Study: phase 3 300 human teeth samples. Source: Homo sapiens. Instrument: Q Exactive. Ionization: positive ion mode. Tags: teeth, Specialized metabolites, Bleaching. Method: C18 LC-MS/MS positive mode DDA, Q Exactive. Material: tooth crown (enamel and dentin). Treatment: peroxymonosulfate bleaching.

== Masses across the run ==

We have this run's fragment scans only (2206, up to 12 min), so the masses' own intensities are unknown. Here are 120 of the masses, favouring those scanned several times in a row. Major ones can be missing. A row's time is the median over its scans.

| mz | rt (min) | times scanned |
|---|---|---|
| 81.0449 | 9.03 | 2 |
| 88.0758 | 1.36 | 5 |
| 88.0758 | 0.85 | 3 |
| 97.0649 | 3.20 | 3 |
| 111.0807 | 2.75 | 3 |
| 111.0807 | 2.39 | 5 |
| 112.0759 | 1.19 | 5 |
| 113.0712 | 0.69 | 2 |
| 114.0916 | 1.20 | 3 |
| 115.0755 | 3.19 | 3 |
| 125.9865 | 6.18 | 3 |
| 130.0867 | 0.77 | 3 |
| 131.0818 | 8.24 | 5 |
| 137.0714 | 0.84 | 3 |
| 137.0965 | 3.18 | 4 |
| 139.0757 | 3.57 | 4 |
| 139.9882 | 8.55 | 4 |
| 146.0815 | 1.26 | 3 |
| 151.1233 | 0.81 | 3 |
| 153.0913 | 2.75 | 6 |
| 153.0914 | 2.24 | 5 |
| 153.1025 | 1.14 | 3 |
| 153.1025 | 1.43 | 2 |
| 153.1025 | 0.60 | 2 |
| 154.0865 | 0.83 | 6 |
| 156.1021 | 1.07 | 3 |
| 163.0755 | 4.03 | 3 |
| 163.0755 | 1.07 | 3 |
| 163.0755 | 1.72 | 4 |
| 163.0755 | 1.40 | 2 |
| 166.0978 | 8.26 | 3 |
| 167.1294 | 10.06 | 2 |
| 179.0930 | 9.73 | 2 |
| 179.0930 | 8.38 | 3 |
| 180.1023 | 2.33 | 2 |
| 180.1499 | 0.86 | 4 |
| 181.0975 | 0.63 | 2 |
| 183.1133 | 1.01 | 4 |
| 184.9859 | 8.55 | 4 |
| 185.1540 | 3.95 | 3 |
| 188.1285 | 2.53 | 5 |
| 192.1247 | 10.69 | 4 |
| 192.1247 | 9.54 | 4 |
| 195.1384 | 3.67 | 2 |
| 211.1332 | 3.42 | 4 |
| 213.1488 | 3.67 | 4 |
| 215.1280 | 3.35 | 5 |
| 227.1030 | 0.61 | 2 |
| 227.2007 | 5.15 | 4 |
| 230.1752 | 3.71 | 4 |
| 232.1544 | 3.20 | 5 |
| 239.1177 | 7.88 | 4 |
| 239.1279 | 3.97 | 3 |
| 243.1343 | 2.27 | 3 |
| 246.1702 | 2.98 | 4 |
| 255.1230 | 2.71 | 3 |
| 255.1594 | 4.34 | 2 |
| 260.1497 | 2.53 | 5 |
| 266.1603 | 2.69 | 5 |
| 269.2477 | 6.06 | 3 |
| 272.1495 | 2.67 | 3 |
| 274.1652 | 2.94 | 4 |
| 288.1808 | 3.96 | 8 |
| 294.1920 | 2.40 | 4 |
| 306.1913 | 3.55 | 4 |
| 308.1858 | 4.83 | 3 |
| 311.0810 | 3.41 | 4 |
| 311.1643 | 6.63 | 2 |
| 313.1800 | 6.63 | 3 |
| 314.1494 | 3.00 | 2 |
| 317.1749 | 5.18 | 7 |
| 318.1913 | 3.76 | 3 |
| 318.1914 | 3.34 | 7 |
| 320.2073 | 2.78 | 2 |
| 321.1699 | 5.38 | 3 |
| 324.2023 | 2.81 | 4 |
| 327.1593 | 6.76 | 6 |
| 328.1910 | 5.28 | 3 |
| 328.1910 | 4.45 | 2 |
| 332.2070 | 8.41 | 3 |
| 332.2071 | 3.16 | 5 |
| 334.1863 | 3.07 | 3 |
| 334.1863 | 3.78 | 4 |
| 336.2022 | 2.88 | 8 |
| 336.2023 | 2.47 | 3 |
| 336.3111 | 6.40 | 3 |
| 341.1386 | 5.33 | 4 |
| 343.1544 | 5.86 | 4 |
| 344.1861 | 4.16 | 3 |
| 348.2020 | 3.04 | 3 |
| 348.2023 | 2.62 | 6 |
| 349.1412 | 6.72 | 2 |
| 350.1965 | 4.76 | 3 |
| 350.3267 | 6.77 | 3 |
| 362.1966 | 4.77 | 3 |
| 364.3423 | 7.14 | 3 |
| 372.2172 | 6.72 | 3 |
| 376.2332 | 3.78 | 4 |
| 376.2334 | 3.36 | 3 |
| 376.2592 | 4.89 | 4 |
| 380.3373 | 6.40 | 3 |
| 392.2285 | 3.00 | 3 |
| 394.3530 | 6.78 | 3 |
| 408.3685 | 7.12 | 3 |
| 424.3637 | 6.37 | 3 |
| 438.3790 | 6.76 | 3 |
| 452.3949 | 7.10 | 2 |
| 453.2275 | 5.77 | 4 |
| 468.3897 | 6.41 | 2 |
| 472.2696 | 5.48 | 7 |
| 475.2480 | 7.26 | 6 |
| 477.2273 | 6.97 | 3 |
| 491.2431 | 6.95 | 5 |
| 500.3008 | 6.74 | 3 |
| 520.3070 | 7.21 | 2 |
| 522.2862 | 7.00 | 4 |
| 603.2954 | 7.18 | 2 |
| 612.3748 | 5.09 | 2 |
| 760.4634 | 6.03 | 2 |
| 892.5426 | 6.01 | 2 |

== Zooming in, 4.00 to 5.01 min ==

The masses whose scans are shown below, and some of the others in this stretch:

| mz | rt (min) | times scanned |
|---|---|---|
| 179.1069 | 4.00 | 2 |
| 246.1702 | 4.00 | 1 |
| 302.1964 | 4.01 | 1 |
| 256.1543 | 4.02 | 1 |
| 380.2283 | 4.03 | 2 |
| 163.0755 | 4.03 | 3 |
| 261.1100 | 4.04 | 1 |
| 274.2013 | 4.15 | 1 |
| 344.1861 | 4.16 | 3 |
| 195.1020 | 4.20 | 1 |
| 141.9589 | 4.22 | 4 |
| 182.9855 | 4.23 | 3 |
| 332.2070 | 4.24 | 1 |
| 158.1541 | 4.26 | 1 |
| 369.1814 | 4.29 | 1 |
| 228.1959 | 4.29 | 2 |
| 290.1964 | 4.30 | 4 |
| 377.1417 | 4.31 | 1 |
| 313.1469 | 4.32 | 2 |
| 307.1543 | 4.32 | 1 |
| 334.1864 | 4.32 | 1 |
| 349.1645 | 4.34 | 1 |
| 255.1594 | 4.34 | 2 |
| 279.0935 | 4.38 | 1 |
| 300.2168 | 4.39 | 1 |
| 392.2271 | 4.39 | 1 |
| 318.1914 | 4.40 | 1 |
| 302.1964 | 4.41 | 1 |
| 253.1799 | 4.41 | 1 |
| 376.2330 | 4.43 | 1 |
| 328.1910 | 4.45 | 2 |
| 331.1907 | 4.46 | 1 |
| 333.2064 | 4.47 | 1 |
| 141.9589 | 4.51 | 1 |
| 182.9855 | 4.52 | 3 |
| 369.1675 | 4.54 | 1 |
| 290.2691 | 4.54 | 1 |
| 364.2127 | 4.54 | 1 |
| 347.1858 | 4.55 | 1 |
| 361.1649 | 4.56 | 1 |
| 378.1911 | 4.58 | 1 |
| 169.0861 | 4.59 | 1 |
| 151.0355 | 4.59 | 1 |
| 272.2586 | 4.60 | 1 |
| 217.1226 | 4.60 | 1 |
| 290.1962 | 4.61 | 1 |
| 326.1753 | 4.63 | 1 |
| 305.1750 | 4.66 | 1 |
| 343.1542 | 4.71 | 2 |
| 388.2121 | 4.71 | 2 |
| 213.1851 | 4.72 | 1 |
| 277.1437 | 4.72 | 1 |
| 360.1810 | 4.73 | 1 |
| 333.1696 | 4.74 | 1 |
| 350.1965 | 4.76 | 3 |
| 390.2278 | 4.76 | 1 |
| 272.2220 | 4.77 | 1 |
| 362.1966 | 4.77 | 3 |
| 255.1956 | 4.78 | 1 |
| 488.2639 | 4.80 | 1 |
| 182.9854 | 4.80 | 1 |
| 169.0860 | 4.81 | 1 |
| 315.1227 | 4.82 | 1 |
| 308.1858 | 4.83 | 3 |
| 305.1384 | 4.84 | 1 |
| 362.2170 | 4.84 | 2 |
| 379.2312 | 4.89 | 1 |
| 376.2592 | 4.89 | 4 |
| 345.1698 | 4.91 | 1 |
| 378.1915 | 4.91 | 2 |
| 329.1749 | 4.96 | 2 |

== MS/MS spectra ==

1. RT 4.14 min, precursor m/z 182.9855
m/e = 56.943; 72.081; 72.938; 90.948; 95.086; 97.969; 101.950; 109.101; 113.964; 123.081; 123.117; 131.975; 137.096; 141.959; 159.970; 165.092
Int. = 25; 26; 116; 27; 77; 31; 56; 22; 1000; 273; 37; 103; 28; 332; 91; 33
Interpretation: Reads as inorganic or metal-containing ion. Confidence 0.80.

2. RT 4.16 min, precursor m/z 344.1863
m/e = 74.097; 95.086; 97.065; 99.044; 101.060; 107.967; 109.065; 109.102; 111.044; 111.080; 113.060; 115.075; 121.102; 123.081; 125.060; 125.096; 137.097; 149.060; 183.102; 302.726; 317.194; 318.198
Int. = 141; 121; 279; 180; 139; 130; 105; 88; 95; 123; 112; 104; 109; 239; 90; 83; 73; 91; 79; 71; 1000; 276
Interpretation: The ion is C20H26NO4+. A better scan would help confirm this. Confidence 0.95.
Annotated peaks:
74.097 C4H12N+
95.086 C7H11+
97.065 C6H9O+
99.044 C5H7O2+
101.060 C5H9O2+
109.065 C7H9O+
109.102 C8H13+
111.044 C6H7O2+
111.080 C7H11O+
113.060 C6H9O2+
115.075 C6H11O2+
121.102 C9H13+
125.060 C7H9O2+
125.096 C8H13O+
137.097 C9H13O+
149.060 C9H9O2+
183.102 C10H15O3+

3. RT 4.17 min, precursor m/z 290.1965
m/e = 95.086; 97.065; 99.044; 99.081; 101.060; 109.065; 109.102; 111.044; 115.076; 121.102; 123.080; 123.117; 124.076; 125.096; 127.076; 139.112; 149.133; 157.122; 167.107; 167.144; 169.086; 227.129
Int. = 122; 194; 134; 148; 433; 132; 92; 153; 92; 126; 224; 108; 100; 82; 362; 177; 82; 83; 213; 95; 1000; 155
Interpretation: Likely formula C14H24O5 ([M+NH4]+, ion C14H28NO5+). Confidence 0.90.
Annotated peaks:
95.086 C7H11+
97.065 C6H9O+
99.044 C5H7O2+
99.081 C6H11O+
101.060 C5H9O2+
109.065 C7H9O+
109.102 C8H13+
111.044 C6H7O2+
115.076 C6H11O2+
121.102 C9H13+
123.117 C9H15+
125.096 C8H13O+
127.076 C7H11O2+
139.112 C9H15O+
149.133 C11H17+
157.122 C9H17O2+
167.144 C11H19O+
227.129 C12H19O4+

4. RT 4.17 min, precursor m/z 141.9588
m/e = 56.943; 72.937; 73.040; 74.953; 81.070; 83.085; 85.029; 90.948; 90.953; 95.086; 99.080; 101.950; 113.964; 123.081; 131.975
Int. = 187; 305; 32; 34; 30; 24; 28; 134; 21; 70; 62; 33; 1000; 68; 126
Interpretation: Likely iron adduct ion: FeC3H4NO2+. Confidence 0.97.

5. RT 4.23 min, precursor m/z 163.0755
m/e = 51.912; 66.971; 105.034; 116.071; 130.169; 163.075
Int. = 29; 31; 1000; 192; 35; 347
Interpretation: Likely formula C10H10O2 ([M+H]+, ion C10H11O2+). Confidence 0.88.
Annotated peaks:
105.034 C7H5O+
163.075 C10H11O2+ precursor
Candidates for C10H10O2 [M+H]+, with the chance of each:
1-hexa-1,3,5-triynoxybutan-2-ol, C#CC#CC#COCC(O)CC (0.18)
Allyl benzoate, C=CCOC(=O)c1ccccc1 (0.13)
Benzoylacetone, CC(=O)CC(=O)c1ccccc1 (0.08)
none of these (0.61)

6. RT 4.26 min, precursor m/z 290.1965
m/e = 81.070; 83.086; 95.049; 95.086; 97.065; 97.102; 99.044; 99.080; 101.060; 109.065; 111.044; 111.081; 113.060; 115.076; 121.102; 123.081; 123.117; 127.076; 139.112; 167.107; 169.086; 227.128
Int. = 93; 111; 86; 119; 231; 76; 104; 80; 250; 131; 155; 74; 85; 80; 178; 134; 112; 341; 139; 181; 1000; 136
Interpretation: Likely formula C14H24O5 ([M+NH4]+, ion C14H28NO5+). Confidence 0.89.
Annotated peaks:
81.070 C6H9+
83.086 C6H11+
95.049 C6H7O+
95.086 C7H11+
97.065 C6H9O+
97.102 C7H13+
99.044 C5H7O2+
99.080 C6H11O+
101.060 C5H9O2+
109.065 C7H9O+
111.044 C6H7O2+
111.081 C7H11O+
113.060 C6H9O2+
115.076 C6H11O2+
121.102 C9H13+
123.117 C9H15+
127.076 C7H11O2+
139.112 C9H15O+
227.128 C12H19O4+

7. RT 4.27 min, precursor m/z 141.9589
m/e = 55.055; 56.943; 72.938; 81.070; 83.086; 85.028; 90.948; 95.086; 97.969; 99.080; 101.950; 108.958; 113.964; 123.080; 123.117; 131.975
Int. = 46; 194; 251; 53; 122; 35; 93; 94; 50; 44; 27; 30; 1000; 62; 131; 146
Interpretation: Likely iron adduct ion: FeC3H4NO2+. Confidence 0.97.

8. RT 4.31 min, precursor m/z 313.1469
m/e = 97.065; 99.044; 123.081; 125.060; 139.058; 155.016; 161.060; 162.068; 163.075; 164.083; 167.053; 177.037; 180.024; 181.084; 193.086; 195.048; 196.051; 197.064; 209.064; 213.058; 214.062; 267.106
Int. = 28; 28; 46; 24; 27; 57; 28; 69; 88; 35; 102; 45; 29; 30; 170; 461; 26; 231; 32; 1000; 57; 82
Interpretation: Candidate ion formulas, none certain: C16H25O4S+ 0.76. Top candidate: [M+H]+ of C16H24O4S. Assuming C16H25O4S+: assigned product ions: 267.106 C14H19O3S+, 213.058 C10H13O3S+, 197.064 C10H13O2S+, 195.048 C10H11O2S+, 193.086 C11H13O3+, 167.053 C9H11OS+, 163.075 C10H11O2+, 155.016 C7H7O2S+.

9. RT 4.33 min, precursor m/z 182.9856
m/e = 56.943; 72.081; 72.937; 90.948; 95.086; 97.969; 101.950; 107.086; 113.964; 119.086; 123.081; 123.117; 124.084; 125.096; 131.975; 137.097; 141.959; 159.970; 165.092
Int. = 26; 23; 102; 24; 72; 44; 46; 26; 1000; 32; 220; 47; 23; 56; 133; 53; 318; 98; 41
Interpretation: Reads as inorganic or metal-containing ion. Confidence 0.80.

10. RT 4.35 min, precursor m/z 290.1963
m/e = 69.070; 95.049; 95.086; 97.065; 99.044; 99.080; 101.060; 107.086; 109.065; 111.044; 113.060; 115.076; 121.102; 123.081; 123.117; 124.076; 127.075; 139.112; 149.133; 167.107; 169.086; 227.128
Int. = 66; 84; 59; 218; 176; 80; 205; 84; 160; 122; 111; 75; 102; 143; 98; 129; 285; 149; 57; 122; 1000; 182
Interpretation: Likely formula C14H24O5 ([M+NH4]+, ion C14H28NO5+). Confidence 0.90.
Annotated peaks:
69.070 C5H9+
95.049 C6H7O+
95.086 C7H11+
97.065 C6H9O+
99.044 C5H7O2+
99.080 C6H11O+
101.060 C5H9O2+
107.086 C8H11+
109.065 C7H9O+
111.044 C6H7O2+
113.060 C6H9O2+
115.076 C6H11O2+
121.102 C9H13+
123.117 C9H15+
127.075 C7H11O2+
139.112 C9H15O+
149.133 C11H17+
227.128 C12H19O4+

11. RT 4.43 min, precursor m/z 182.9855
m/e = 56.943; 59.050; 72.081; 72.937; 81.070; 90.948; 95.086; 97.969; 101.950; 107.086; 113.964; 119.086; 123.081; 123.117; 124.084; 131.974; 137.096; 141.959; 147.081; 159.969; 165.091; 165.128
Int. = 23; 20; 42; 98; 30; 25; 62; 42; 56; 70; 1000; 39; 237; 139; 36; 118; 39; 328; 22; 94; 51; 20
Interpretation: Reads as inorganic or metal-containing ion. Confidence 0.80.

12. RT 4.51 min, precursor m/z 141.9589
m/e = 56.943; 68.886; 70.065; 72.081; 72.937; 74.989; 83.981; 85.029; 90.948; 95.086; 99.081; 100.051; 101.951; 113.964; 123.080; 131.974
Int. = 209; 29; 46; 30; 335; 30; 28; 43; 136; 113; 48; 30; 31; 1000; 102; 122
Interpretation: Reads as inorganic or metal-containing ion. Confidence 0.80.

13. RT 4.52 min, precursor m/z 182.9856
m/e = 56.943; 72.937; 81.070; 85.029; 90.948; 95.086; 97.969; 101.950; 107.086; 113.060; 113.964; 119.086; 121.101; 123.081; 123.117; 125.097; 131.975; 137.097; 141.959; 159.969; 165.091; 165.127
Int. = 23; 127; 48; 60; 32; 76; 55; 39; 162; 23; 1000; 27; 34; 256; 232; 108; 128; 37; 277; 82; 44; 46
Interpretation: Likely iron adduct ion: FeC5H7N2O2+. Confidence 0.75.

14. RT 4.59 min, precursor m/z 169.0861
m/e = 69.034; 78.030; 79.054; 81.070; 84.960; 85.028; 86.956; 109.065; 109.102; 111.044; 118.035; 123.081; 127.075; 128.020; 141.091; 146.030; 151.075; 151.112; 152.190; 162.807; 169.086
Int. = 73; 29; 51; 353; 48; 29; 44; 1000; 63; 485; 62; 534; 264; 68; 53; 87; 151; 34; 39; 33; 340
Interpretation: The ion is C9H13O3+. Confidence 1.00.
Annotated peaks:
69.034 C4H5O+
79.054 C6H7+
81.070 C6H9+
109.065 C7H9O+
111.044 C6H7O2+
127.075 C7H11O2+
141.091 C8H13O2+
151.075 C9H11O2+
169.086 C9H13O3+ precursor

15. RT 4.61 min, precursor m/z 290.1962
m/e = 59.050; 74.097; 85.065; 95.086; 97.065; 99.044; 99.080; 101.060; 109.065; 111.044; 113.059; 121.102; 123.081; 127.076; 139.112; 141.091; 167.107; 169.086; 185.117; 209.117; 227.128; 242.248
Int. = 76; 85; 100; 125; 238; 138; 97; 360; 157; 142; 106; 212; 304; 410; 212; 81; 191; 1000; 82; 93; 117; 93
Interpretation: Likely formula C14H24O5 ([M+NH4]+, ion C14H28NO5+). Confidence 0.89.
Annotated peaks:
59.050 C3H7O+
85.065 C5H9O+
95.086 C7H11+
97.065 C6H9O+
99.044 C5H7O2+
99.080 C6H11O+
101.060 C5H9O2+
109.065 C7H9O+
111.044 C6H7O2+
113.059 C6H9O2+
121.102 C9H13+
127.076 C7H11O2+
139.112 C9H15O+
141.091 C8H13O2+
185.117 C10H17O3+
209.117 C12H17O3+
227.128 C12H19O4+

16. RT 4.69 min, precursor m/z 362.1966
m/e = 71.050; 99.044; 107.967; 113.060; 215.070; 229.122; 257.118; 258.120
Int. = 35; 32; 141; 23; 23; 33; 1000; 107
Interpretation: Likely formula C20H24O5 ([M+NH4]+, ion C20H28NO5+). Confidence 0.94.
Annotated peaks:
257.118 C16H17O3+
Candidates for C20H24O5 [M+NH4]+, with the chance of each:
CC(C)=CCC(OC(=O)C(C)C)c1coc(-c2cc(O)ccc2O)c1 (0.10)
none of these (0.90)

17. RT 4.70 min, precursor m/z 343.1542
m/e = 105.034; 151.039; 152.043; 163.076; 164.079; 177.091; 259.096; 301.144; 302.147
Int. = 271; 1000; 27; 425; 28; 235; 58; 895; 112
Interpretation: The ion is C20H23O5+. Confidence 1.00.
Annotated peaks:
105.034 C7H5O+
151.039 C8H7O3+
163.076 C10H11O2+
177.091 C11H13O2+
301.144 C18H21O4+

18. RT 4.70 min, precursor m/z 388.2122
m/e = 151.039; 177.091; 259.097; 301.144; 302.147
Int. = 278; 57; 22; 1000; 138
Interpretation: Ion formula probably C22H30NO5+. Confidence 0.80.
Annotated peaks:
151.039 C8H7O3+
177.091 C11H13O2+
301.144 C18H21O4+

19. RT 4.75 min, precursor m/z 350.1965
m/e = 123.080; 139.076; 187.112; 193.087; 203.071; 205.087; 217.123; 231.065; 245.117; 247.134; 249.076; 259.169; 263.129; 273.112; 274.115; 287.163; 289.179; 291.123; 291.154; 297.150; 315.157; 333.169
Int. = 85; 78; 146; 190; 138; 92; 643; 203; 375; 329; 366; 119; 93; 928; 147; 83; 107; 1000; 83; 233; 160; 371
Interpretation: Likely formula C19H24O5 ([M+NH4]+, ion C19H28NO5+). Confidence 0.99.
Annotated peaks:
139.076 C8H11O2+
187.112 C13H15O+
193.087 C11H13O3+
203.071 C12H11O3+
205.087 C12H13O3+
217.123 C14H17O2+
245.117 C15H17O3+
247.134 C15H19O3+
249.076 C13H13O5+
259.169 C17H23O2+
263.129 C15H19O4+
273.112 C16H17O4+
291.123 C16H19O5+
297.150 C19H21O3+
333.169 C19H25O5+

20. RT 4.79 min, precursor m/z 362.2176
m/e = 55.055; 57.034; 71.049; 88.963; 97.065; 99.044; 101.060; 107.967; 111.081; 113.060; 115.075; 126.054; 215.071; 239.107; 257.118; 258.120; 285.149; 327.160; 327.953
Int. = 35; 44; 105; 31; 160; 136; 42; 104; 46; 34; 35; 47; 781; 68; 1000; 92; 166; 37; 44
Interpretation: Ion formula probably C17H32NO7+. A better scan would help confirm this. Much of the strong signal is not assigned to this ion.

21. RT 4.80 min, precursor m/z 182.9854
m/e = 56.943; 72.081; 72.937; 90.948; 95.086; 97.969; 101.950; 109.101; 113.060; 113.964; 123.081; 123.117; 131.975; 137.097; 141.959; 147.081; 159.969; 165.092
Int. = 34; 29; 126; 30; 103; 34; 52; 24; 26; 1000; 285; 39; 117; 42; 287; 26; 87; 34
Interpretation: Reads as inorganic or metal-containing ion. Confidence 0.80.

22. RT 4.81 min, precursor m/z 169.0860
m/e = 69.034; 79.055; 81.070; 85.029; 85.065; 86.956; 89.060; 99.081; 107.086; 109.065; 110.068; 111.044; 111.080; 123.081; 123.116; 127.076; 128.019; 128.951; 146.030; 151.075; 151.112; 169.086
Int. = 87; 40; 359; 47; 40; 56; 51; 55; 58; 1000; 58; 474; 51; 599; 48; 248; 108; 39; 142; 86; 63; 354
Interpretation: Likely formula C9H12O3 ([M+H]+, ion C9H13O3+). Confidence 0.82.
Annotated peaks:
69.034 C4H5O+
81.070 C6H9+
85.029 C4H5O2+
85.065 C5H9O+
89.060 C4H9O2+
99.081 C6H11O+
107.086 C8H11+
109.065 C7H9O+
111.044 C6H7O2+
111.080 C7H11O+
127.076 C7H11O2+
151.075 C9H11O2+
169.086 C9H13O3+ precursor
Candidates for C9H12O3 [M+H]+, with the chance of each:
3,5-dimethyl-5-(2-oxopropyl)furan-2-one, CC(=O)CC1(C)C=C(C)C(=O)O1 (0.10)
3-methyl-2-(3-oxobutyl)-2H-furan-5-one, CC(=O)CCC1OC(=O)C=C1C (0.08)
CC(=O)CC1(C)OC(C)=CC1=O (in silico) (0.04)
none of these (0.78)

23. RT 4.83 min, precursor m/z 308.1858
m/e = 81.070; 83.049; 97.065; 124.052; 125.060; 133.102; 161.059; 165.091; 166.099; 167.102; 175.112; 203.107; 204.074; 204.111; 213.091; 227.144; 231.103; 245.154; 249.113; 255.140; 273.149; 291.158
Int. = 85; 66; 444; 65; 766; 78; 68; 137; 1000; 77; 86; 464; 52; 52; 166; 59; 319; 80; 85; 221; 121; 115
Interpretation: The ion is C17H26NO4+. Confidence 1.00.
Annotated peaks:
81.070 C6H9+
83.049 C5H7O+
97.065 C6H9O+
125.060 C7H9O2+
133.102 C10H13+
161.059 C10H9O2+
165.091 C10H13O2+
166.099 C10H14O2+•
175.112 C12H15O+
203.107 C13H15O2+
213.091 C14H13O2+
227.144 C16H19O+
231.103 C14H15O3+
245.154 C16H21O2+
249.113 C14H17O4+
273.149 C17H21O3+

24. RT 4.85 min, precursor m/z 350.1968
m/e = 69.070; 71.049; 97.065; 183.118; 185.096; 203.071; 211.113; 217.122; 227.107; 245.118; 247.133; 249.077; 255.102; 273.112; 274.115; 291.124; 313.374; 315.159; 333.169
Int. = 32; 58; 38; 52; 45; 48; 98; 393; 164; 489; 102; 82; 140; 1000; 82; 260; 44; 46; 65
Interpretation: The ion is C19H28NO5+. Confidence 0.97.
Annotated peaks:
71.049 C4H7O+
185.096 C13H13O+
203.071 C12H11O3+
217.122 C14H17O2+
245.118 C15H17O3+
247.133 C15H19O3+
249.077 C13H13O5+
255.102 C16H15O3+
273.112 C16H17O4+
291.124 C16H19O5+
333.169 C19H25O5+

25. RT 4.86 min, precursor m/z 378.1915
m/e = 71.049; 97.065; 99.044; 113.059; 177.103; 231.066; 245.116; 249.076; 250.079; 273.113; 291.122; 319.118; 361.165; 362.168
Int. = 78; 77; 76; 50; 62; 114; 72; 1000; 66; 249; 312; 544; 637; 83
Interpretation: Likely formula C20H24O6 ([M+NH4]+, ion C20H28NO6+). Confidence 0.98.
Annotated peaks:
71.049 C4H7O+
97.065 C6H9O+
99.044 C5H7O2+
113.059 C6H9O2+
231.066 C13H11O4+
249.076 C13H13O5+
273.113 C16H17O4+
291.122 C16H19O5+
319.118 C17H19O6+
361.165 C20H25O6+

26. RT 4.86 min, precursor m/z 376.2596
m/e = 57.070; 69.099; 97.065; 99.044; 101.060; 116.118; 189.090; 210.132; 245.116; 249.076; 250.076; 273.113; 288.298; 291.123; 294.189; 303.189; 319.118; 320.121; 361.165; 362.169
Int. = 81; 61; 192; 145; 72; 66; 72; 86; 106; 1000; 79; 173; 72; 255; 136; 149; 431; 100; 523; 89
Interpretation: The ion is C21H34N3O3+. A better scan would help confirm this. Much of the strong signal is not assigned to this ion.

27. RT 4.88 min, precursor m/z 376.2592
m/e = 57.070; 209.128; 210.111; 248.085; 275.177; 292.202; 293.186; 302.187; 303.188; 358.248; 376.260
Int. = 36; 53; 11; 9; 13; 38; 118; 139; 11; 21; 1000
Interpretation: [M+H]+ of C21H33N3O3, probably CC(C)(C)C(=O)Nc1cc(NC(=O)C(C)(C)C)cc(NC(=O)C(C)(C)C)c1. Confidence 0.76. Likely class: Benzene and substituted derivatives.
Annotated peaks:
57.070 C4H9+ (piece *C(C)(C)C)
209.128 C11H17N2O2+
275.177 C16H23N2O2+ (piece *c1cc(NC(=O)C(C)(C)C)cc(NC(=O)C(C)(C)C)c1)
292.202 C16H26N3O2+ (piece *Nc1cc(NC(=O)C(C)(C)C)cc(NC(=O)C(C)(C)C)c1)
293.186 C16H25N2O3+
302.187 C17H24N3O2+
376.260 C21H34N3O3+ precursor
Candidates for C21H33N3O3 [M+H]+, with the chance of each:
CC(C)(C)C(=O)Nc1cc(NC(=O)C(C)(C)C)cc(NC(=O)C(C)(C)C)c1 (0.76)
none of these (0.24)

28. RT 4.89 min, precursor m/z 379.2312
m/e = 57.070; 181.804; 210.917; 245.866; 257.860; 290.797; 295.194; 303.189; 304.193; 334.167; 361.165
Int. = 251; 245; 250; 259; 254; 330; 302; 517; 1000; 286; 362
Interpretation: Ion formula probably C21H32NO5+. The selected precursor is its M+1 isotope peak.

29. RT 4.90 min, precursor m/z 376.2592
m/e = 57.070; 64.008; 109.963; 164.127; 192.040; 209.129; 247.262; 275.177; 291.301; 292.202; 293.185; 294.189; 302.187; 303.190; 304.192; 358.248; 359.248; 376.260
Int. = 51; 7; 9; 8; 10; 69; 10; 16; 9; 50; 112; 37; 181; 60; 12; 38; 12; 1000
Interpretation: [M+H]+ of C21H33N3O3, probably CC(C)(C)C(=O)Nc1cc(NC(=O)C(C)(C)C)cc(NC(=O)C(C)(C)C)c1. Confidence 0.76. Likely class: Benzene and substituted derivatives.
Annotated peaks:
57.070 C4H9+ (piece *C(C)(C)C)
192.040 C8H6N3O3+
209.129 C11H17N2O2+
275.177 C16H23N2O2+ (piece *c1cc(NC(=O)C(C)(C)C)cc(NC(=O)C(C)(C)C)c1)
292.202 C16H26N3O2+ (piece *Nc1cc(NC(=O)C(C)(C)C)cc(NC(=O)C(C)(C)C)c1)
302.187 C17H24N3O2+
358.248 C21H32N3O2+
376.260 C21H34N3O3+ precursor
Candidates for C21H33N3O3 [M+H]+, with the chance of each:
CC(C)(C)C(=O)Nc1cc(NC(=O)C(C)(C)C)cc(NC(=O)C(C)(C)C)c1 (0.76)
none of these (0.24)

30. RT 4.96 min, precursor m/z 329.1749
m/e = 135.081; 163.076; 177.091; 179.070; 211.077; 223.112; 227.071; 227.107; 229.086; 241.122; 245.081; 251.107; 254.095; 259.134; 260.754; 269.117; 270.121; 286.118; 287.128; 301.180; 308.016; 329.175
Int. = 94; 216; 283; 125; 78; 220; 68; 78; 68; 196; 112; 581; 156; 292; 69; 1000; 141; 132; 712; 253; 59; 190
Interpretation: Likely formula C20H24O4 ([M+H]+, ion C20H25O4+). Confidence 0.95.
Annotated peaks:
135.081 C9H11O+
163.076 C10H11O2+
177.091 C11H13O2+
179.070 C10H11O3+
223.112 C16H15O+
227.071 C14H11O3+
227.107 C15H15O2+
229.086 C14H13O3+
245.081 C14H13O4+
251.107 C17H15O2+
254.095 C16H14O3+•
259.134 C16H19O3+
269.117 C17H17O3+
287.128 C17H19O4+
301.180 C19H25O3+
329.175 C20H25O4+ precursor

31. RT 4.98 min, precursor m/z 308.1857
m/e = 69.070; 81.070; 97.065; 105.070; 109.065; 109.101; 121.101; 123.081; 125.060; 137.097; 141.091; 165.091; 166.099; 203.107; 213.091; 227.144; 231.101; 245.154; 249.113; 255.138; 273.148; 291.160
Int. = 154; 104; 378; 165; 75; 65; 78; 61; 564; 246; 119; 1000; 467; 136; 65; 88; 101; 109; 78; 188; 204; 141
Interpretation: The ion is C17H26NO4+. Confidence 1.00.
Annotated peaks:
69.070 C5H9+
81.070 C6H9+
97.065 C6H9O+
105.070 C8H9+
109.065 C7H9O+
109.101 C8H13+
121.101 C9H13+
125.060 C7H9O2+
137.097 C9H13O+
141.091 C8H13O2+
165.091 C10H13O2+
166.099 C10H14O2+•
203.107 C13H15O2+
213.091 C14H13O2+
227.144 C16H19O+
231.101 C14H15O3+
245.154 C16H21O2+
249.113 C14H17O4+
255.138 C17H19O2+
273.148 C17H21O3+
291.160 C17H23O4+

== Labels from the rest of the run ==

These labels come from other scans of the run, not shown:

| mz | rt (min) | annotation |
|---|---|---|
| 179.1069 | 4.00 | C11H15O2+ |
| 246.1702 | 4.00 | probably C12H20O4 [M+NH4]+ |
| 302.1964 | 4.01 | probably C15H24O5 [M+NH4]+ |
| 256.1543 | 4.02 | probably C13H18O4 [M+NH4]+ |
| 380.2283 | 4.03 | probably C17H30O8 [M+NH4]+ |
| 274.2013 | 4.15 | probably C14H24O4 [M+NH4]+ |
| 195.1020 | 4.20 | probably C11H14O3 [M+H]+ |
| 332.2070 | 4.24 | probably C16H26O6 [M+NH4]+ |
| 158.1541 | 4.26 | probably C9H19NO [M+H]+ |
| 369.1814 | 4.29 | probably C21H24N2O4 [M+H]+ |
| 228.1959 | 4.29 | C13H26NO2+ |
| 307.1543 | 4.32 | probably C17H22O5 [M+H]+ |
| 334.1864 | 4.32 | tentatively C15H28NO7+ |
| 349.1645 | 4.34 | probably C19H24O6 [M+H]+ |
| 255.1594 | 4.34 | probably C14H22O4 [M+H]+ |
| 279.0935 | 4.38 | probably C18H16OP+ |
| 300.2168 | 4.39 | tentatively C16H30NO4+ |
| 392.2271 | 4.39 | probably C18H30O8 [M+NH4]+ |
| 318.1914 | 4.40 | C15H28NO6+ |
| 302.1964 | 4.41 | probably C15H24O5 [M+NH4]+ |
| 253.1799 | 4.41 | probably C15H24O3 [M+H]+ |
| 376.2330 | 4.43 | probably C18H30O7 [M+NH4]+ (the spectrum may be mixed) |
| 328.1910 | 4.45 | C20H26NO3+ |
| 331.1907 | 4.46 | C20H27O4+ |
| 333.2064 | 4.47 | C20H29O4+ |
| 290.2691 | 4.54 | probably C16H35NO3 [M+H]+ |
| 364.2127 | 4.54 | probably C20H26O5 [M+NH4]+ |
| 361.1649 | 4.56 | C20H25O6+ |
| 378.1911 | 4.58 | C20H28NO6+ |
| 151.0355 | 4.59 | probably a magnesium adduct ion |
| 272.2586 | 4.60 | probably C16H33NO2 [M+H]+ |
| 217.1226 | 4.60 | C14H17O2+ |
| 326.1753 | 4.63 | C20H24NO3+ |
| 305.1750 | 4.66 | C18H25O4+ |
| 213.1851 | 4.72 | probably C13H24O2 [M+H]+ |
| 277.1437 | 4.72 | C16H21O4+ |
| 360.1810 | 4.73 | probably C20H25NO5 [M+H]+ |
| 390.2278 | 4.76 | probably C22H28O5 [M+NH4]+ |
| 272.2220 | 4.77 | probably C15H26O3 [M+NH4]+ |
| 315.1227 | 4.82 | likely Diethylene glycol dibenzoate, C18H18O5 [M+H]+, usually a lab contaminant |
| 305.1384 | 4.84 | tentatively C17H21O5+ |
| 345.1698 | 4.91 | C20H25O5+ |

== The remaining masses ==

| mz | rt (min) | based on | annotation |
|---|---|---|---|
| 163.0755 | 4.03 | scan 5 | probably C10H10O2 [M+H]+ |
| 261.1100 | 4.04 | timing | probably [M+Na]+ of the molecule that gives 256.1543 (C13H18O4) |
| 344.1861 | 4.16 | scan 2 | probably C20H26NO4+ |
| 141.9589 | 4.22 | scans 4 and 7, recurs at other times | probably an iron adduct ion (perhaps background, or a peak's tail) |
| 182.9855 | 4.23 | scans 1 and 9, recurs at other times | probably an inorganic or metal-containing ion (perhaps background, or a peak's tail) |
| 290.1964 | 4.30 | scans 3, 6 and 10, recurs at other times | probably C14H24O5 [M+NH4]+ (perhaps background, or a peak's tail) |
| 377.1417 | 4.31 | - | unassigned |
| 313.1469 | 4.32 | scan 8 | unassigned |
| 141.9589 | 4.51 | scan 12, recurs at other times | probably an inorganic or metal-containing ion (perhaps background, or a peak's tail) |
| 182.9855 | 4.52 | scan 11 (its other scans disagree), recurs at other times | probably an inorganic or metal-containing ion (perhaps background, or a peak's tail) |
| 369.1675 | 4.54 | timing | probably [M+Na]+ of the molecule that gives 364.2127 (C20H26O5) |
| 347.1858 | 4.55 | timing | probably [M+H]+ of the molecule that gives 364.2127 (C20H26O5) |
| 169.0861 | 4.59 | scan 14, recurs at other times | C9H13O3+ (perhaps background, or a peak's tail) |
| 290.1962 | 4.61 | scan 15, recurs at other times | probably C14H24O5 [M+NH4]+ (perhaps background, or a peak's tail) |
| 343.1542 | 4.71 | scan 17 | C20H23O5+ |
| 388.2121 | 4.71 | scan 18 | tentatively C22H30NO5+ |
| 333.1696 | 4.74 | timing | probably [M+H]+ of the molecule that gives 350.1965 (C19H24O5) |
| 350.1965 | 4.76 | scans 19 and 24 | probably C19H24O5 [M+NH4]+ |
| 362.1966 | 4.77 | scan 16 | probably C20H24O5 [M+NH4]+ |
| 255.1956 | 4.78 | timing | probably [M+H]+ of the molecule that gives 272.2220 (C15H26O3) |
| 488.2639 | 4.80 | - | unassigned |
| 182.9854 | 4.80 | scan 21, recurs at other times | probably an inorganic or metal-containing ion (perhaps background, or a peak's tail) |
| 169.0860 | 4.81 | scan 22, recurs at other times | probably C9H12O3 [M+H]+ (perhaps background, or a peak's tail) |
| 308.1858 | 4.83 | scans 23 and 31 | C17H26NO4+ |
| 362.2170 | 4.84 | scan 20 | tentatively C17H32NO7+ (the spectrum may be mixed) |
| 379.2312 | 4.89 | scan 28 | perhaps an isotope peak of C21H32NO5+ |
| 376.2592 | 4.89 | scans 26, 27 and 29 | likely CC(C)(C)C(=O)Nc1cc(NC(=O)C(C)(C)C)cc(NC(=O)C(C)(C)C)c1, C21H33N3O3 [M+H]+, usually a lab contaminant |
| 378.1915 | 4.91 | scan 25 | probably C20H24O6 [M+NH4]+ |
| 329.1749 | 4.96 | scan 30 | probably C20H24O4 [M+H]+ |

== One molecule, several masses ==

- At 4.02 min, 2 masses probably come from one molecule, C13H18O4: 256.1543 [M+NH4]+ and 261.1100 [M+Na]+.
- At 4.54 min, 3 masses probably come from one molecule, C20H26O5: 364.2127 [M+NH4]+, 347.1858 [M+H]+ and 369.1675 [M+Na]+.
- At 4.76 min, 2 masses probably come from one molecule, C19H24O5: 350.1965 [M+NH4]+ and 333.1696 [M+H]+.
- At 4.77 min, 2 masses probably come from one molecule, C15H26O3: 272.2220 [M+NH4]+ and 255.1956 [M+H]+.